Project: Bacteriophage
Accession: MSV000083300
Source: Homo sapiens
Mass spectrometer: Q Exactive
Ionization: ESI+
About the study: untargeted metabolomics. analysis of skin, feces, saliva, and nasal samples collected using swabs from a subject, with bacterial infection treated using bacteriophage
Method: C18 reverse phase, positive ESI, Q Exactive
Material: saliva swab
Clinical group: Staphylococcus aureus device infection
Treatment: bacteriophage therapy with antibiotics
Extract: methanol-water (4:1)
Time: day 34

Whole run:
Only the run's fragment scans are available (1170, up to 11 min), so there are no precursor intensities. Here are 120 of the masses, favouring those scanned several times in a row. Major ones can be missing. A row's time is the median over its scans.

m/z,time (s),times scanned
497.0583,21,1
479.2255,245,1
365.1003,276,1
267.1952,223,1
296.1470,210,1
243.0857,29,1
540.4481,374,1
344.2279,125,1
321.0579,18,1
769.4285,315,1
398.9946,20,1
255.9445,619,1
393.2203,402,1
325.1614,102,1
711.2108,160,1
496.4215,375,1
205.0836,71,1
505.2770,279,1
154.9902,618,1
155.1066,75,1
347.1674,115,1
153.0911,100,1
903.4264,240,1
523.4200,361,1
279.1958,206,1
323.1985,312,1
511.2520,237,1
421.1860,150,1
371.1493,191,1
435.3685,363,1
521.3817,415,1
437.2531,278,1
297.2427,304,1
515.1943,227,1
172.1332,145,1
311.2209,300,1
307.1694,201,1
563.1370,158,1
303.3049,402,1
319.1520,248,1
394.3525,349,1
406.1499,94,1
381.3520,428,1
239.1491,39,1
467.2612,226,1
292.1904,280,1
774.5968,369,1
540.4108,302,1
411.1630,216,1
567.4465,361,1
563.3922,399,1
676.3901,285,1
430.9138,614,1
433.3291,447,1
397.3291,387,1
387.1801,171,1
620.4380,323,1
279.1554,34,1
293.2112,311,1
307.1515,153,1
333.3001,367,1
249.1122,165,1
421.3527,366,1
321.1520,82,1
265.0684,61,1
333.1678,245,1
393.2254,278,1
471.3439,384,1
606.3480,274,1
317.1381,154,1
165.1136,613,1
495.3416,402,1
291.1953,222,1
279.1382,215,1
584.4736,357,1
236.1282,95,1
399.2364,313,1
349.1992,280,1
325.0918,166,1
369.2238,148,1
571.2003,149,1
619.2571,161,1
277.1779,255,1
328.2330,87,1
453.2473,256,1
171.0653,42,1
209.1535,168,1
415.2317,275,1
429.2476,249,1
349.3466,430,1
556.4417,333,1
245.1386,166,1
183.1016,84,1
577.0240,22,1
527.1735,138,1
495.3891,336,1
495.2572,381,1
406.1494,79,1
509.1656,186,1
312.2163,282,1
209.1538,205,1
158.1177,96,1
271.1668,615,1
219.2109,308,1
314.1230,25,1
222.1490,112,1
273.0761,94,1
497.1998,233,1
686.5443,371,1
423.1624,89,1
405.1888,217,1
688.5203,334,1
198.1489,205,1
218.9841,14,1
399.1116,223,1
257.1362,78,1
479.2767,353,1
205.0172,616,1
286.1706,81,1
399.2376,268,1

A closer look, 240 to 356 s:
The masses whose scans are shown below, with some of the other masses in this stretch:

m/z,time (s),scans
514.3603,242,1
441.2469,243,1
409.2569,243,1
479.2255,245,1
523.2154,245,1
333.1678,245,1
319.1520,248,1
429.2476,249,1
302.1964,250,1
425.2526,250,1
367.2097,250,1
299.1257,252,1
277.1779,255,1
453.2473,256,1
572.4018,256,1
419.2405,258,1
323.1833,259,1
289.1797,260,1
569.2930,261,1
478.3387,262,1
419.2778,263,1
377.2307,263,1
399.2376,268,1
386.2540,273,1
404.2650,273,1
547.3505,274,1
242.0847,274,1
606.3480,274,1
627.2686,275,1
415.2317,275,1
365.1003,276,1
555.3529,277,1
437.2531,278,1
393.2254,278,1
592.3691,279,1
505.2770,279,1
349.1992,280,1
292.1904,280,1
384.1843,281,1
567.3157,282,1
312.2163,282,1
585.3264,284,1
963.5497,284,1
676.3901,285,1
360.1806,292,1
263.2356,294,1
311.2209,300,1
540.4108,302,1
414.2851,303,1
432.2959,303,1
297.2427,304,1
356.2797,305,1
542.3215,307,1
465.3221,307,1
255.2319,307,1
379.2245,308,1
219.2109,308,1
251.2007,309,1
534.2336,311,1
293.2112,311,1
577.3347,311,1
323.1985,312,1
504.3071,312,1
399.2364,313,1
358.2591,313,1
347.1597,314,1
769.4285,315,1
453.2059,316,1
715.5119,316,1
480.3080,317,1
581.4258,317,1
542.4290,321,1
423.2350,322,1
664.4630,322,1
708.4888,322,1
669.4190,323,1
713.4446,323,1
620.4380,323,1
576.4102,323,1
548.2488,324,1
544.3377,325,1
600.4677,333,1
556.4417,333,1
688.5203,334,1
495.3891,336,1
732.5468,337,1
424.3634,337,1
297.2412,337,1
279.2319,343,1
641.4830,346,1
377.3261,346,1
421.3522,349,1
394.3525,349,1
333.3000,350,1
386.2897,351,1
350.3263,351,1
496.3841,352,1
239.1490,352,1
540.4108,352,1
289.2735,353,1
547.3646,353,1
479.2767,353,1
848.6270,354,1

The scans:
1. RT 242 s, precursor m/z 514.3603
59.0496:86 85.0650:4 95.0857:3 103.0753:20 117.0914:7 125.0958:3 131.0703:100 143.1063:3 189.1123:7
Likely formula C24H48O10 ([M+NH4]+, ion C24H52NO10+).
Ranked candidates for C24H48O10 [M+NH4]+:
CC(O)COC(C)COC(C)COC(C)COC(C)COC(C)COC(C)COC(C)C(=O)O (in silico), p=0.16
CC(O)COC(C)COC(C)COC(C)C(=O)OC(C)COC(C)COC(C)COC(C)CO, p=0.08
CC(O)COC(C)COC(C)COC(C)COC(C)COC(C)COC(C)COCCC(=O)O, p=0.04
none of these, p=0.72
Peak formulas, by exact mass:
59.0496 C3H7O+
85.0650 C5H9O+
103.0753 C5H11O2+
117.0914 C6H13O2+
131.0703 C6H11O3+
189.1123 C9H17O4+

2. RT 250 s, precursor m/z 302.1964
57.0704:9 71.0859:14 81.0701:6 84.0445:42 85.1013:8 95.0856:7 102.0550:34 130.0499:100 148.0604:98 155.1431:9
Putatively Glu-C10:0 (C15H27NO5, [M+H]+): CCCCCCCCCC(=O)NC(CCC(=O)O)C(=O)O.
Peak formulas, by exact mass:
57.0704 C4H9+
71.0859 C5H11+
81.0701 C6H9+
84.0445 C4H6NO+
85.1013 C6H13+
95.0856 C7H11+
102.0550 C4H8NO2+
130.0499 C5H8NO3+ (loss of C10H20O2)
148.0604 C5H10NO4+ (loss of C10H18O)
155.1431 C10H19O+ (loss of C5H9NO4)

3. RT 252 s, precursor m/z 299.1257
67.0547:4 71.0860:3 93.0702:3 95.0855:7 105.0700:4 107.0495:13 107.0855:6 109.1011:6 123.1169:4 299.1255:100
Ion formula C16H20NaO4+; adduct and structure open. Another ion of the same compound would help confirm this.
Peak formulas, by exact mass:
67.0547 C5H7+
71.0860 C5H11+
93.0702 C7H9+
95.0855 C7H11+
105.0700 C8H9+ (loss of C8H11NaO4)
107.0495 C7H7O+ (loss of C9H13NaO3)
107.0855 C8H11+ (loss of C8H9NaO4)
109.1011 C8H13+ (loss of C8H7NaO4)
123.1169 C9H15+ (loss of C7H5NaO4)
299.1255 C16H20NaO4+ (precursor)

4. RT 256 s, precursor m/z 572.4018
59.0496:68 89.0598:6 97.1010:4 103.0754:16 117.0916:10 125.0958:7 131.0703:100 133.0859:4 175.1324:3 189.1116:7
Likely formula C27H54O11 ([M+NH4]+, ion C27H58NO11+).
Ranked candidates for C27H54O11 [M+NH4]+:
CC(O)COC(C)COC(C)COC(C)COC(C)COC(C)COC(C)COC(C)COC(C)C(=O)O (in silico), p=0.10
CC(O)COC(C)COC(C)COC(C)C(=O)OC(C)COC(C)COC(C)COC(C)COC(C)CO, p=0.08
CC(O)COC(C)COC(C)COC(C)COC(C)COC(C)COC(C)COC(C)COCCC(=O)O, p=0.07
none of these, p=0.75
Peak formulas, by exact mass:
59.0496 C3H7O+
89.0598 C4H9O2+
103.0754 C5H11O2+
117.0916 C6H13O2+
125.0958 C8H13O+
131.0703 C6H11O3+
133.0859 C6H13O3+
189.1116 C9H17O4+

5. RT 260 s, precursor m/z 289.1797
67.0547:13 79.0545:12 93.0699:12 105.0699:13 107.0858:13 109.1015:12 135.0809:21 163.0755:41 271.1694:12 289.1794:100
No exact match. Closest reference: FA 18:4;O ([M+H-H2O]+ 275.2006), shifted by +13.9793 (+O -H2). That gives C18H25O3+. The scaffold is a hypothesis.
Peak formulas, by exact mass:
67.0547 C5H7+
79.0545 C6H7+
93.0699 C7H9+ (loss of C11H16O3)
105.0699 C8H9+ (loss of C10H16O3)
107.0858 C8H11+ (loss of C10H14O3)
109.1015 C8H13+ (loss of C10H12O3)
135.0809 C9H11O+ (loss of C9H14O2)
163.0755 C10H11O2+ (loss of C8H14O)
271.1694 C18H23O2+ (loss of H2O)
289.1794 C18H25O3+ (precursor)

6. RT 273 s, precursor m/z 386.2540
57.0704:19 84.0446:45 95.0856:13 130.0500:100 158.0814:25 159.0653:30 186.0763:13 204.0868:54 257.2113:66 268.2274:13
Ion formula C20H36NO6+; adduct and structure open.
Peak formulas, by exact mass:
57.0704 C4H9+
84.0446 C4H6NO+
95.0856 C7H11+
130.0500 C5H8NO3+
158.0814 C7H12NO3+
159.0653 C7H11O4+
186.0763 C8H12NO4+
204.0868 C8H14NO5+ (loss of C12H22O)
257.2113 C15H29O3+ (loss of C5H7NO3)
268.2274 C16H30NO2+ (loss of C4H6O4)

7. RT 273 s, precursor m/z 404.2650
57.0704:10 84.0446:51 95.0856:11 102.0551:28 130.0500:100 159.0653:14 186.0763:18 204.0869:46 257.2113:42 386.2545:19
Likely formula C20H37NO7 ([M+H]+, ion C20H38NO7+).
Peak formulas, by exact mass:
57.0704 C4H9+
84.0446 C4H6NO+
95.0856 C7H11+
102.0551 C4H8NO2+
130.0500 C5H8NO3+
159.0653 C7H11O4+
186.0763 C8H12NO4+
204.0869 C8H14NO5+
257.2113 C15H29O3+ (loss of C5H9NO4)
386.2545 C20H36NO6+ (loss of H2O)

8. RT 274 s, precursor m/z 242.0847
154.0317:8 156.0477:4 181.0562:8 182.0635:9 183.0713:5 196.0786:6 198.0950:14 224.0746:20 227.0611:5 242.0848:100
Likely formula C11H15NO3S ([M+H]+, ion C11H16NO3S+).
Peak formulas, by exact mass:
154.0317 C7H8NOS+ (loss of C4H8O2)
156.0477 C7H10NOS+ (loss of C4H6O2)
181.0562 C9H11NOS+•
182.0635 C9H12NOS+ (loss of C2H4O2)
183.0713 C9H13NOS+•
196.0786 C10H14NOS+ (loss of CH2O2)
198.0950 C10H16NOS+ (loss of CO2)
224.0746 C11H14NO2S+ (loss of H2O)
227.0611 C10H13NO3S+•
242.0848 C11H16NO3S+ (precursor)

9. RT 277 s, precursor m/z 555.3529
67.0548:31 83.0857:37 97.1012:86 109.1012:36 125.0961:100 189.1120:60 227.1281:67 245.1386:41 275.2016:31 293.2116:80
Tentative composition C30H51O9+.
Peak formulas, by exact mass:
67.0548 C5H7+
83.0857 C6H11+
97.1012 C7H13+
109.1012 C8H13+
125.0961 C8H13O+
189.1120 C9H17O4+
227.1281 C12H19O4+
245.1386 C12H21O5+
275.2016 C18H27O2+
293.2116 C18H29O3+

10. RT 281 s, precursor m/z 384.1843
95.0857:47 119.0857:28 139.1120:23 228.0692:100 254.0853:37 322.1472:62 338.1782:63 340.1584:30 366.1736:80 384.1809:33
Likely formula C19H29NO5S ([M+H]+, ion C19H30NO5S+).
Ranked candidates for C19H29NO5S [M+H]+:
CC1=CC(=O)OC2CC(CCCCCCC1)OC(O)(C1CSC(=O)N1)C2, p=0.13
none of these, p=0.87
Peak formulas, by exact mass:
95.0857 C7H11+
119.0857 C9H11+
139.1120 C9H15O+
228.0692 C10H14NO3S+ (loss of C9H16O2)
254.0853 C12H16NO3S+ (loss of C7H14O2)
322.1472 C17H24NO3S+ (loss of C2H6O2)
338.1782 C18H28NO3S+ (loss of CH2O2)
340.1584 C17H26NO4S+ (loss of C2H4O)
366.1736 C19H28NO4S+ (loss of H2O)
384.1809 C19H30NO5S+ (precursor)

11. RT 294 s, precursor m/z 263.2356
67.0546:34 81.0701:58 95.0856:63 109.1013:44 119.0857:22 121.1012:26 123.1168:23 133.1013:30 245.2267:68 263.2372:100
Low-mass fragments fit 133.1013 C10H13+, 123.1168 C9H15+, 121.1012 C9H13+, 119.0857 C9H11+, 109.1013 C8H13+, 95.0856 C7H11+, 81.0701 C6H9+, 67.0546 C5H7+.

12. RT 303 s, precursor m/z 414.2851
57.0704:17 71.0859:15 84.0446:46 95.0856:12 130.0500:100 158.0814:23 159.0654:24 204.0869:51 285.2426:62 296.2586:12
Ion formula C22H40NO6+; adduct and structure open. Class: Carboxylic acids and derivatives.
Peak formulas, by exact mass:
57.0704 C4H9+
71.0859 C5H11+
84.0446 C4H6NO+
95.0856 C7H11+
130.0500 C5H8NO3+
158.0814 C7H12NO3+
159.0654 C7H11O4+
204.0869 C8H14NO5+
285.2426 C17H33O3+ (loss of C5H7NO3)
296.2586 C18H34NO2+ (loss of C4H6O4)

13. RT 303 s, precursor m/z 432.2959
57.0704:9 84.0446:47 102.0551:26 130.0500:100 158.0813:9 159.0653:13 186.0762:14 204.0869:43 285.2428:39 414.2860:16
Likely formula C22H41NO7 ([M+H]+, ion C22H42NO7+).
Peak formulas, by exact mass:
57.0704 C4H9+
84.0446 C4H6NO+
102.0551 C4H8NO2+
130.0500 C5H8NO3+
158.0813 C7H12NO3+
159.0653 C7H11O4+
186.0762 C8H12NO4+
204.0869 C8H14NO5+
285.2428 C17H33O3+ (loss of C5H9NO4)
414.2860 C22H40NO6+ (loss of H2O)

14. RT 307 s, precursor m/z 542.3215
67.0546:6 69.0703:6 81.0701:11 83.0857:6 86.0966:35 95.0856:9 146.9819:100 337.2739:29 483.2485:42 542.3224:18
Likely formula C26H50NO7P ([M+Na]+, ion C26H50NNaO7P+).
Peak formulas, by exact mass:
67.0546 C5H7+
69.0703 C5H9+
81.0701 C6H9+
83.0857 C6H11+
86.0966 C5H12N+
95.0856 C7H11+
146.9819 C2H5NaO4P+
337.2739 C21H37O3+
483.2485 C23H41NaO7P+ (loss of C3H9N)
542.3224 C26H50NNaO7P+ (precursor)

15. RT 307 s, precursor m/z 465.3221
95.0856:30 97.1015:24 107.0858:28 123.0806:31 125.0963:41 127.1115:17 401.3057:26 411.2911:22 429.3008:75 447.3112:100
Ion formula C27H45O6+; adduct and structure open.
Peak formulas, by exact mass:
95.0856 C7H11+
97.1015 C7H13+
107.0858 C8H11+
123.0806 C8H11O+
125.0963 C8H13O+
127.1115 C8H15O+
401.3057 C26H41O3+ (loss of CH2O2 + H2O)
429.3008 C27H41O4+ (loss of 2 H2O)
447.3112 C27H43O5+ (loss of H2O)

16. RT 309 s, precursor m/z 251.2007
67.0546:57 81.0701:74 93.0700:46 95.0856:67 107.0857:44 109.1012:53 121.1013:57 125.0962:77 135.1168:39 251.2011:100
Ion formula C16H27O2+; adduct and structure open.
Peak formulas, by exact mass:
67.0546 C5H7+ (loss of C11H20O2)
81.0701 C6H9+ (loss of C10H18O2)
93.0700 C7H9+ (loss of C9H18O2)
95.0856 C7H11+ (loss of C9H16O2)
107.0857 C8H11+ (loss of C8H16O2)
109.1012 C8H13+ (loss of C8H14O2)
121.1013 C9H13+ (loss of C7H14O2)
125.0962 C8H13O+ (loss of C8H14O)
135.1168 C10H15+ (loss of C6H12O2)
251.2011 C16H27O2+ (precursor)

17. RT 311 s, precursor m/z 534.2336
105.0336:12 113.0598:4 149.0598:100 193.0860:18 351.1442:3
Likely formula C27H32O10 ([M+NH4]+, ion C27H36NO10+). Class: Benzene and substituted derivatives.
Ranked candidates for C27H32O10 [M+NH4]+:
O=C(CCCC(=O)OCCOCCOC(=O)c1ccccc1)OCCOCCOC(=O)c1ccccc1 (in silico), p=0.20
none of these, p=0.80
Peak formulas, by exact mass:
105.0336 C7H5O+
113.0598 C6H9O2+
149.0598 C9H9O2+
193.0860 C11H13O3+

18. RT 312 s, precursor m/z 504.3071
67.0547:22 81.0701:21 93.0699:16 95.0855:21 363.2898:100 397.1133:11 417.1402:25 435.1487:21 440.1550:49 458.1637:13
Lipid: LPE 20:3 (C25H46NO7P, [M+H]+).
Peak formulas, by exact mass:
67.0547 C5H7+
81.0701 C6H9+
93.0699 C7H9+
95.0855 C7H11+
363.2898 C23H39O3+ (loss of C2H8NO4P)

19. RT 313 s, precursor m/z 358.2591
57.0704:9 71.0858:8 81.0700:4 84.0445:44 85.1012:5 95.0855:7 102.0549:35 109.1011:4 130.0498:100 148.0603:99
C19H35NO5, [M+H]+, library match (level 2). SMILES C(CCCCCCCCC)CCCC(=O)NC(CCC(=O)O)C(=O)O Chain isomers are possible.
Peak formulas, by exact mass:
81.0700 C6H9+
84.0445 C4H6NO+
85.1012 C6H13+
95.0855 C7H11+
102.0549 C4H8NO2+
109.1011 C8H13+
130.0498 C5H8NO3+
148.0603 C5H10NO4+

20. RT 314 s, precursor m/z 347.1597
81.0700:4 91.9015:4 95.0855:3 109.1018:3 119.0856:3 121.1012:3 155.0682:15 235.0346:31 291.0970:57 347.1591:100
Likely formula C14H29O6P ([M+Na]+, ion C14H29NaO6P+).
Ranked candidates for C14H29O6P [M+Na]+:
CCCCOC(=O)COP(=O)(OCCCC)OCCCC (in silico), p=0.17
none of these, p=0.83
Peak formulas, by exact mass:
81.0700 C6H9+
95.0855 C7H11+
109.1018 C8H13+
119.0856 C9H11+
121.1012 C9H13+
155.0682 C6H12NaO3+ (loss of C8H17O3P)
235.0346 C6H13NaO6P+ (loss of C8H16)
291.0970 C10H21NaO6P+ (loss of C4H8)
347.1591 C14H29NaO6P+ (precursor)

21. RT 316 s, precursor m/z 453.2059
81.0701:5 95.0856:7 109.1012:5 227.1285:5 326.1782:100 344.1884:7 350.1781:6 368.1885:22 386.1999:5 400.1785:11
Tentative composition C22H33N2O6S+.
Peak formulas, by exact mass:
81.0701 C6H9+
95.0856 C7H11+
109.1012 C8H13+
227.1285 C12H19O4+
326.1782 C17H28NO3S+ (loss of C5H5NO3)
344.1884 C17H30NO4S+ (loss of C5H3NO2)
350.1781 C19H28NO3S+ (loss of C3H5NO3)
368.1885 C19H30NO4S+ (loss of C3H3NO2)
386.1999 C19H32NO5S+ (loss of C3HNO)
400.1785 C19H30NO6S+ (loss of C3H3N)

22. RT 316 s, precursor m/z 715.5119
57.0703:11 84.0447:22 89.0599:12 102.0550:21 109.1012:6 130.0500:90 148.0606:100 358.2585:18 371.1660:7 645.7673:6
Elutes with scan 19, and the two masses fit one molecule, C19H35NO5, as [M+H]+ there and [2M+H]+ here. From this scan alone: Low-mass fragments fit 148.0606 C5H10NO4+, 130.0500 C5H8NO3+, 109.1012 C8H13+, 102.0550 C4H8NO2+, 89.0599 C4H9O2+, 84.0447 C4H6NO+, 57.0703 C4H9+. Commonly read as 84.0447 (glutamate or glutamine fragment), though other structures fit.

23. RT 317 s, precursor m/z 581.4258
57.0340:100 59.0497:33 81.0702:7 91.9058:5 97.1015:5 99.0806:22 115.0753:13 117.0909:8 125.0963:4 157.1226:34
Ion formula C30H61O10+; adduct and structure open. Class: Organooxygen compounds.
Peak formulas, by exact mass:
57.0340 C3H5O+
59.0497 C3H7O+
81.0702 C6H9+
97.1015 C7H13+
99.0806 C6H11O+
115.0753 C6H11O2+
117.0909 C6H13O2+
125.0963 C8H13O+
157.1226 C9H17O2+

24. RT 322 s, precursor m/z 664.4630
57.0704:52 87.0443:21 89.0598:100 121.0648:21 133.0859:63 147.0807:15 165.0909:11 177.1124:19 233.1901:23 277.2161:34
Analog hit: Nonoxynol-9 | CCCCCCCCCc1ccc(OCCOCCOCCOCCOCCOCCOCCOCCOCCO)cc1 | [M+NH4]+ | delta +30.0106 | +CH2O. Likely C34H62O11, observed as [M+NH4]+. Treat the relationship as a lead only.
Peak formulas, by exact mass:
57.0704 C4H9+
87.0443 C4H7O2+
89.0598 C4H9O2+
121.0648 C8H9O+
133.0859 C6H13O3+
147.0807 C10H11O+
165.0909 C10H13O2+
177.1124 C8H17O4+
277.2161 C18H29O2+

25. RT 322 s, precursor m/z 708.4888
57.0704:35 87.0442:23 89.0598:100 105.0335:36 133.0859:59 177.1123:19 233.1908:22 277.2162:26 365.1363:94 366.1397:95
Ion formula C36H70NO12+; adduct and structure open. Class: Benzene and substituted derivatives.
Peak formulas, by exact mass:
57.0704 C4H9+
87.0442 C4H7O2+
89.0598 C4H9O2+
105.0335 C7H5O+
133.0859 C6H13O3+
177.1123 C8H17O4+
233.1908 C16H25O+
277.2162 C18H29O2+
366.1397 C14H24NO10+

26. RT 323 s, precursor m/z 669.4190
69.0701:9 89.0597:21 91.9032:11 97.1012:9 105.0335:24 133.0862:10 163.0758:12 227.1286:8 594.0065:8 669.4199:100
Comes out with scan 24, and the two masses fit one molecule, C34H62O11, as [M+NH4]+ there and [M+Na]+ here. The ion is then C34H62NaO11+.
Peak formulas, by exact mass:
69.0701 C5H9+
89.0597 C4H9O2+
97.1012 C7H13+
105.0335 C7H5O+
133.0862 C6H13O3+
163.0758 C10H11O2+
227.1286 C12H19O4+
669.4199 C34H62NaO11+ (precursor)

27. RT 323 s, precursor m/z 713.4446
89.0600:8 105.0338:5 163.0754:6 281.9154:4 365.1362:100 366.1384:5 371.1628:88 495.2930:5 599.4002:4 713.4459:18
[M+Na]+ of C36H66O12; best candidate, uncertain: Octoxynol-11, CC(C)(C)CC(C)(C)c1ccc(OCCOCCOCCOCCOCCOCCOCCOCCOCCOCCOCCO)cc1. Another ion of the same compound would help confirm this.
Peak formulas, by exact mass:
89.0600 C4H9O2+
105.0338 C7H5O+
163.0754 C10H11O2+
495.2930 C25H44NaO8+
599.4002 C29H59O12+ (loss of C7H7Na)
713.4459 C36H66NaO12+ (precursor)

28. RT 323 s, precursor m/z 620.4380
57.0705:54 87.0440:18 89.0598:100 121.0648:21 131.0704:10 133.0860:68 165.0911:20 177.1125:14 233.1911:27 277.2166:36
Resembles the [M+NH4]+ spectrum of Nonoxynol-9 (CCCCCCCCCc1ccc(OCCOCCOCCOCCOCCOCCOCCOCCOCCO)cc1, m/z 634.4525); the precursor differs by -CH2. So [M+NH4]+ of C32H58O10. Likely change: one CH2 fewer (demethylated form or lower homolog). The scaffold is a hypothesis.
Peak formulas, by exact mass:
57.0705 C4H9+
87.0440 C4H7O2+
89.0598 C4H9O2+
121.0648 C8H9O+
131.0704 C6H11O3+
133.0860 C6H13O3+
165.0911 C10H13O2+
177.1125 C8H17O4+
233.1911 C16H25O+
277.2166 C18H29O2+

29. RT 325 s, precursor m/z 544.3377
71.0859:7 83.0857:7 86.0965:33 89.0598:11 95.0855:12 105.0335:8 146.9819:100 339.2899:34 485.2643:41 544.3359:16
Probably LPC 18:1, C26H52NO7P, as [M+Na]+.
Peak formulas, by exact mass:
71.0859 C5H11+
83.0857 C6H11+
86.0965 C5H12N+
95.0855 C7H11+
105.0335 C7H5O+
146.9819 C2H5NaO4P+
339.2899 C21H39O3+
485.2643 C23H43NaO7P+ (loss of C3H9N)
544.3359 C26H52NNaO7P+ (precursor)

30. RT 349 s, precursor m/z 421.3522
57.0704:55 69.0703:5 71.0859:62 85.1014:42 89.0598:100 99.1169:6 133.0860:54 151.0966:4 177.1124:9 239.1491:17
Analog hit: Laureth-5 | CCCCCCCCCCCCOCCOCCOCCOCCOCCO | [M+H]+ | delta +14.0157 | +CH2. So [M+H]+ of C23H48O6. Most simply one more CH2 (methylated form or homolog), position undetermined.
Peak formulas, by exact mass:
57.0704 C4H9+
69.0703 C5H9+
71.0859 C5H11+
85.1014 C6H13+
99.1169 C7H15+
151.0966 C6H15O4+
239.1491 C10H23O6+ (loss of C13H26)

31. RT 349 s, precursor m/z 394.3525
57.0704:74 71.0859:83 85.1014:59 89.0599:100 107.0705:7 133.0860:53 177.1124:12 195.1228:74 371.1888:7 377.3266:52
Likely formula C21H44O5 ([M+NH4]+, ion C21H48NO5+). Class: Organooxygen compounds.
Peak formulas, by exact mass:
57.0704 C4H9+
71.0859 C5H11+
85.1014 C6H13+
107.0705 C4H11O3+
195.1228 C8H19O5+ (loss of C13H29N)
377.3266 C21H45O5+ (loss of NH3)

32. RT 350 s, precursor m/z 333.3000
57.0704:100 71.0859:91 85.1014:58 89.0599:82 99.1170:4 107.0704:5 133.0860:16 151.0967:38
Ion formula C19H41O4+; adduct and structure open. Class: Organooxygen compounds.
Peak formulas, by exact mass:
57.0704 C4H9+
71.0859 C5H11+
85.1014 C6H13+
107.0704 C4H11O3+
151.0967 C6H15O4+ (loss of C13H26)

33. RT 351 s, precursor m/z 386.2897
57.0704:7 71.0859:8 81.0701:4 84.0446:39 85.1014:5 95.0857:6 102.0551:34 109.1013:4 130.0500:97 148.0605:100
Level 2: C21H39NO5 | [M+H]+ | CCCCCCCCCCCCCCCC(=O)NC(CCC(=O)O)C(=O)O Chain, branch and double-bond positions are not determined.
Peak formulas, by exact mass:
81.0701 C6H9+
84.0446 C4H6NO+
85.1014 C6H13+
95.0857 C7H11+
102.0551 C4H8NO2+
109.1013 C8H13+
130.0500 C5H8NO3+
148.0605 C5H10NO4+

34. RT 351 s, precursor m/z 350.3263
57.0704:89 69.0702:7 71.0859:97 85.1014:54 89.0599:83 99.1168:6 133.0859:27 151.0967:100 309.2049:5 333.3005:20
[M+NH4]+ of C19H40O4; a weak lead is 2-[2-(2-tridecoxyethoxy)ethoxy]ethanol, CCCCCCCCCCCCCOCCOCCOCCO or something close to it.
Peak formulas, by exact mass:
57.0704 C4H9+
69.0702 C5H9+
71.0859 C5H11+
85.1014 C6H13+
99.1168 C7H15+
151.0967 C6H15O4+ (loss of C13H29N)
333.3005 C19H41O4+ (loss of NH3)

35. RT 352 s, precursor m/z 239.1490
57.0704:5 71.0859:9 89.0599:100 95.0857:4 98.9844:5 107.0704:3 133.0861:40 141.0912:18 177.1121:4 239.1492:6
Ion formula C10H23O6+; adduct and structure open. Class: Organooxygen compounds. Possibly formed in the source.
Peak formulas, by exact mass:
57.0704 C4H9+ (loss of C6H14O6)
71.0859 C5H11+ (loss of C5H12O6)
89.0599 C4H9O2+ (loss of C6H14O4)
95.0857 C7H11+
133.0861 C6H13O3+ (loss of C4H10O3)
141.0912 C8H13O2+
239.1492 C10H23O6+ (precursor)

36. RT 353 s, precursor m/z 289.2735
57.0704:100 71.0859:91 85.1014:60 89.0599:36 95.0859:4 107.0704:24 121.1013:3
Likely formula C17H36O3 ([M+H]+, ion C17H37O3+). Class: Organooxygen compounds.
Ranked candidates for C17H36O3 [M+H]+:
2-(2-tridecoxyethoxy)ethanol, CCCCCCCCCCCCCOCCOCCO, p=0.27
none of these, p=0.73
Peak formulas, by exact mass:
57.0704 C4H9+
71.0859 C5H11+
85.1014 C6H13+
107.0704 C4H11O3+ (loss of C13H26)

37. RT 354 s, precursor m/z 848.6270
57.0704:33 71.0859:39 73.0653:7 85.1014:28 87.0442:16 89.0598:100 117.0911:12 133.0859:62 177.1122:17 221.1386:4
Likely formula C42H86O15 ([M+NH4]+, ion C42H90NO15+).
Peak formulas, by exact mass:
57.0704 C4H9+
71.0859 C5H11+
73.0653 C4H9O+
85.1014 C6H13+
87.0442 C4H7O2+
89.0598 C4H9O2+
117.0911 C6H13O2+
133.0859 C6H13O3+
177.1122 C8H17O4+
221.1386 C10H21O5+

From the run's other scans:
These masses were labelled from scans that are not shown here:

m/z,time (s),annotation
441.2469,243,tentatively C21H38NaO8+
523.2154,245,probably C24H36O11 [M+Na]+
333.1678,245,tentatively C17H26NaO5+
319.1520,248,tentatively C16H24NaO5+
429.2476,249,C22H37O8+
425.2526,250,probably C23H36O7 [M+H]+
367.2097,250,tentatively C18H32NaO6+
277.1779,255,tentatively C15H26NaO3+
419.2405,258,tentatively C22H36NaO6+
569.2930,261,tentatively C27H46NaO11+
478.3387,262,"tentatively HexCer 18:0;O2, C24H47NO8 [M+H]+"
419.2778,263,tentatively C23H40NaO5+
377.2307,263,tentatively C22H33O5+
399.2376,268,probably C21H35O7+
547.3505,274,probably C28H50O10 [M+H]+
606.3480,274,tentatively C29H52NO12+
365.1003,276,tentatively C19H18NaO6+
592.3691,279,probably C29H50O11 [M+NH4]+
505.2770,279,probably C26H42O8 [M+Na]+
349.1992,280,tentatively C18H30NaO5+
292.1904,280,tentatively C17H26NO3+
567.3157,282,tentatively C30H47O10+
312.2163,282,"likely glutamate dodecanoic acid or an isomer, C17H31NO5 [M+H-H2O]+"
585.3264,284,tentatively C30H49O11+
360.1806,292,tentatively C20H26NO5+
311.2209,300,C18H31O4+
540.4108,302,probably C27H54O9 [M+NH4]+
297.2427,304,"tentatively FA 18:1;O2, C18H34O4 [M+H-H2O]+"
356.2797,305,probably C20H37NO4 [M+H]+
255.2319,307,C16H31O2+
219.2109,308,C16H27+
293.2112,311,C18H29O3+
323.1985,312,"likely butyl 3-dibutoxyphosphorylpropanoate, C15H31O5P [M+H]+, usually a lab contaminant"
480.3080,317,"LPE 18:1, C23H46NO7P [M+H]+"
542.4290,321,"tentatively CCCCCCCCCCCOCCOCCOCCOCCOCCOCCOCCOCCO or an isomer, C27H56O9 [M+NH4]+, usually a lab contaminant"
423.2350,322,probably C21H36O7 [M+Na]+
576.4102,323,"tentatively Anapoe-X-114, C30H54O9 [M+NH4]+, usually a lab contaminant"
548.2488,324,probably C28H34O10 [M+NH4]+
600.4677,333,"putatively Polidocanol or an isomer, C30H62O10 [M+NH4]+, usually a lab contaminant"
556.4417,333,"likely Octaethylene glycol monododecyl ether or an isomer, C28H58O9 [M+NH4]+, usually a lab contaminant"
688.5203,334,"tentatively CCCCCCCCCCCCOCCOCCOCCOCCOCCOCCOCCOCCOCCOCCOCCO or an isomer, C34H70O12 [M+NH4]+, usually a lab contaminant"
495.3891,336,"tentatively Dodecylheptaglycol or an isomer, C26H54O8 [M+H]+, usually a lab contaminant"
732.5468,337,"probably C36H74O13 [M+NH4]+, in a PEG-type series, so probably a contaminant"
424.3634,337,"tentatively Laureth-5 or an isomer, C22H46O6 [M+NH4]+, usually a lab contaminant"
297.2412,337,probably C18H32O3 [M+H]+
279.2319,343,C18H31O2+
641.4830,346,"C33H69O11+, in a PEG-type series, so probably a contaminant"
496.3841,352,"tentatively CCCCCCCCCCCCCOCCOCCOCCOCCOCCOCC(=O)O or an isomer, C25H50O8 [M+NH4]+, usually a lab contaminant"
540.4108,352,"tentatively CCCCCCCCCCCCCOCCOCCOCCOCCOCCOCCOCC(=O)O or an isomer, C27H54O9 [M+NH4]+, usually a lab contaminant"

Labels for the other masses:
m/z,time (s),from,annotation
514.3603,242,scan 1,probably C24H48O10 [M+NH4]+
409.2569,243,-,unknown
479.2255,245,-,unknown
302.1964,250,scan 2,"putatively Glu-C10:0, C15H27NO5 [M+H]+"
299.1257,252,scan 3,probably C16H20NaO4+
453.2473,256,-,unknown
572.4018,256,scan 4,probably C27H54O11 [M+NH4]+
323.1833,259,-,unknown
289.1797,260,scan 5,C18H25O3+
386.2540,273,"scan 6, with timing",probably [M+H-H2O]+ of the molecule that gives 404.2650 (C20H37NO7)
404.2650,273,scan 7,probably C20H37NO7 [M+H]+
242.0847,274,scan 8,probably C11H15NO3S [M+H]+
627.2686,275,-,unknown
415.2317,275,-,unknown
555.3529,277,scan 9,tentatively C30H51O9+
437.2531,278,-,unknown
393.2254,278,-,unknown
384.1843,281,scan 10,probably C19H29NO5S [M+H]+
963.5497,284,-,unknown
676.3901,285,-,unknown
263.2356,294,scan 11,unknown
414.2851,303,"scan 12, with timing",probably [M+H-H2O]+ of the molecule that gives 432.2959 (C22H41NO7)
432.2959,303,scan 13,probably C22H41NO7 [M+H]+
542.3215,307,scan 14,probably C26H50NO7P [M+Na]+
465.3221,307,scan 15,C27H45O6+
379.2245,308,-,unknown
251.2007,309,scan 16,C16H27O2+
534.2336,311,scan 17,probably C27H32O10 [M+NH4]+
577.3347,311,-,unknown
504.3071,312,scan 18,"LPE 20:3, C25H46NO7P [M+H]+"
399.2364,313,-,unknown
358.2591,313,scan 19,"putatively CCCCCCCCCCCCCC(=O)NC(CCC(=O)O)C(=O)O or an isomer, C19H35NO5 [M+H]+"
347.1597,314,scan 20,probably C14H29O6P [M+Na]+
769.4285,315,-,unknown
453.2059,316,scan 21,tentatively C22H33N2O6S+
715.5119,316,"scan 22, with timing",probably [2M+H]+ of the molecule that gives 358.2591 (putatively CCCCCCCCCCCCCC(=O)NC(CCC(=O)O)C(=O)O or an isomer)
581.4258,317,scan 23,C30H61O10+
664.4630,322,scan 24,probably C34H62O11 [M+NH4]+
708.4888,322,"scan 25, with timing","probably [M+NH4]+ of the molecule that gives 713.4446 (tentatively Octoxynol-11), usually a lab contaminant"
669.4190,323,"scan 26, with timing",probably [M+Na]+ of the molecule that gives 664.4630 (C34H62O11)
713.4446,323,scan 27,"tentatively Octoxynol-11, C36H66O12 [M+Na]+, usually a lab contaminant"
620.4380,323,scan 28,probably C32H58O10 [M+NH4]+
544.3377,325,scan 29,"likely LPC 18:1, C26H52NO7P [M+Na]+"
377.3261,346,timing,"probably [M+H]+ of the molecule that gives 394.3525 (C21H44O5), in a PEG-type series, so probably a contaminant"
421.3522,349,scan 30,"probably C23H48O6 [M+H]+, in a PEG-type series, so probably a contaminant"
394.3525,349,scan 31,"probably C21H44O5 [M+NH4]+, in a PEG-type series, so probably a contaminant"
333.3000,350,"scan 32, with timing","probably [M+H]+ of the molecule that gives 350.3263 (tentatively 2-[2-(2-tridecoxyethoxy)ethoxy]ethanol or an isomer), usually a lab contaminant"
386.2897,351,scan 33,"putatively CCCCCCCCCCCCCCCC(=O)NC(CCC(=O)O)C(=O)O or an isomer, C21H39NO5 [M+H]+"
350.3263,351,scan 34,"tentatively 2-[2-(2-tridecoxyethoxy)ethoxy]ethanol or an isomer, C19H40O4 [M+NH4]+, usually a lab contaminant"
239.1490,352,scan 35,C10H23O6+
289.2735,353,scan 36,"probably C17H36O3 [M+H]+, in a PEG-type series, so probably a contaminant"
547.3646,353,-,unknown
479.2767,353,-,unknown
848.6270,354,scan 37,probably C42H86O15 [M+NH4]+

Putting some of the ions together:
- At 273 s, 2 masses probably come from one molecule, C20H37NO7: 404.2650 [M+H]+ and 386.2540 [M+H-H2O]+.
- At 303 s, 2 masses probably come from one molecule, C22H41NO7: 432.2959 [M+H]+ and 414.2851 [M+H-H2O]+.
- At 313 s, 2 masses probably come from one molecule, putatively CCCCCCCCCCCCCC(=O)NC(CCC(=O)O)C(=O)O or an isomer (C19H35NO5): 358.2591 [M+H]+ and 715.5119 [2M+H]+.
- At 322 s, 2 masses probably come from one molecule, C34H62O11: 664.4630 [M+NH4]+ and 669.4190 [M+Na]+.
- At 323 s, 2 masses probably come from one molecule, tentatively Octoxynol-11 (C36H66O12), usually a lab contaminant: 713.4446 [M+Na]+ and 708.4888 [M+NH4]+.
- At 349 s, 2 masses probably come from one molecule, C21H44O5, in a PEG-type series, so probably a contaminant: 394.3525 [M+NH4]+ and 377.3261 [M+H]+.
- At 351 s, 2 masses probably come from one molecule, tentatively 2-[2-(2-tridecoxyethoxy)ethoxy]ethanol or an isomer (C19H40O4), usually a lab contaminant: 350.3263 [M+NH4]+ and 333.3000 [M+H]+.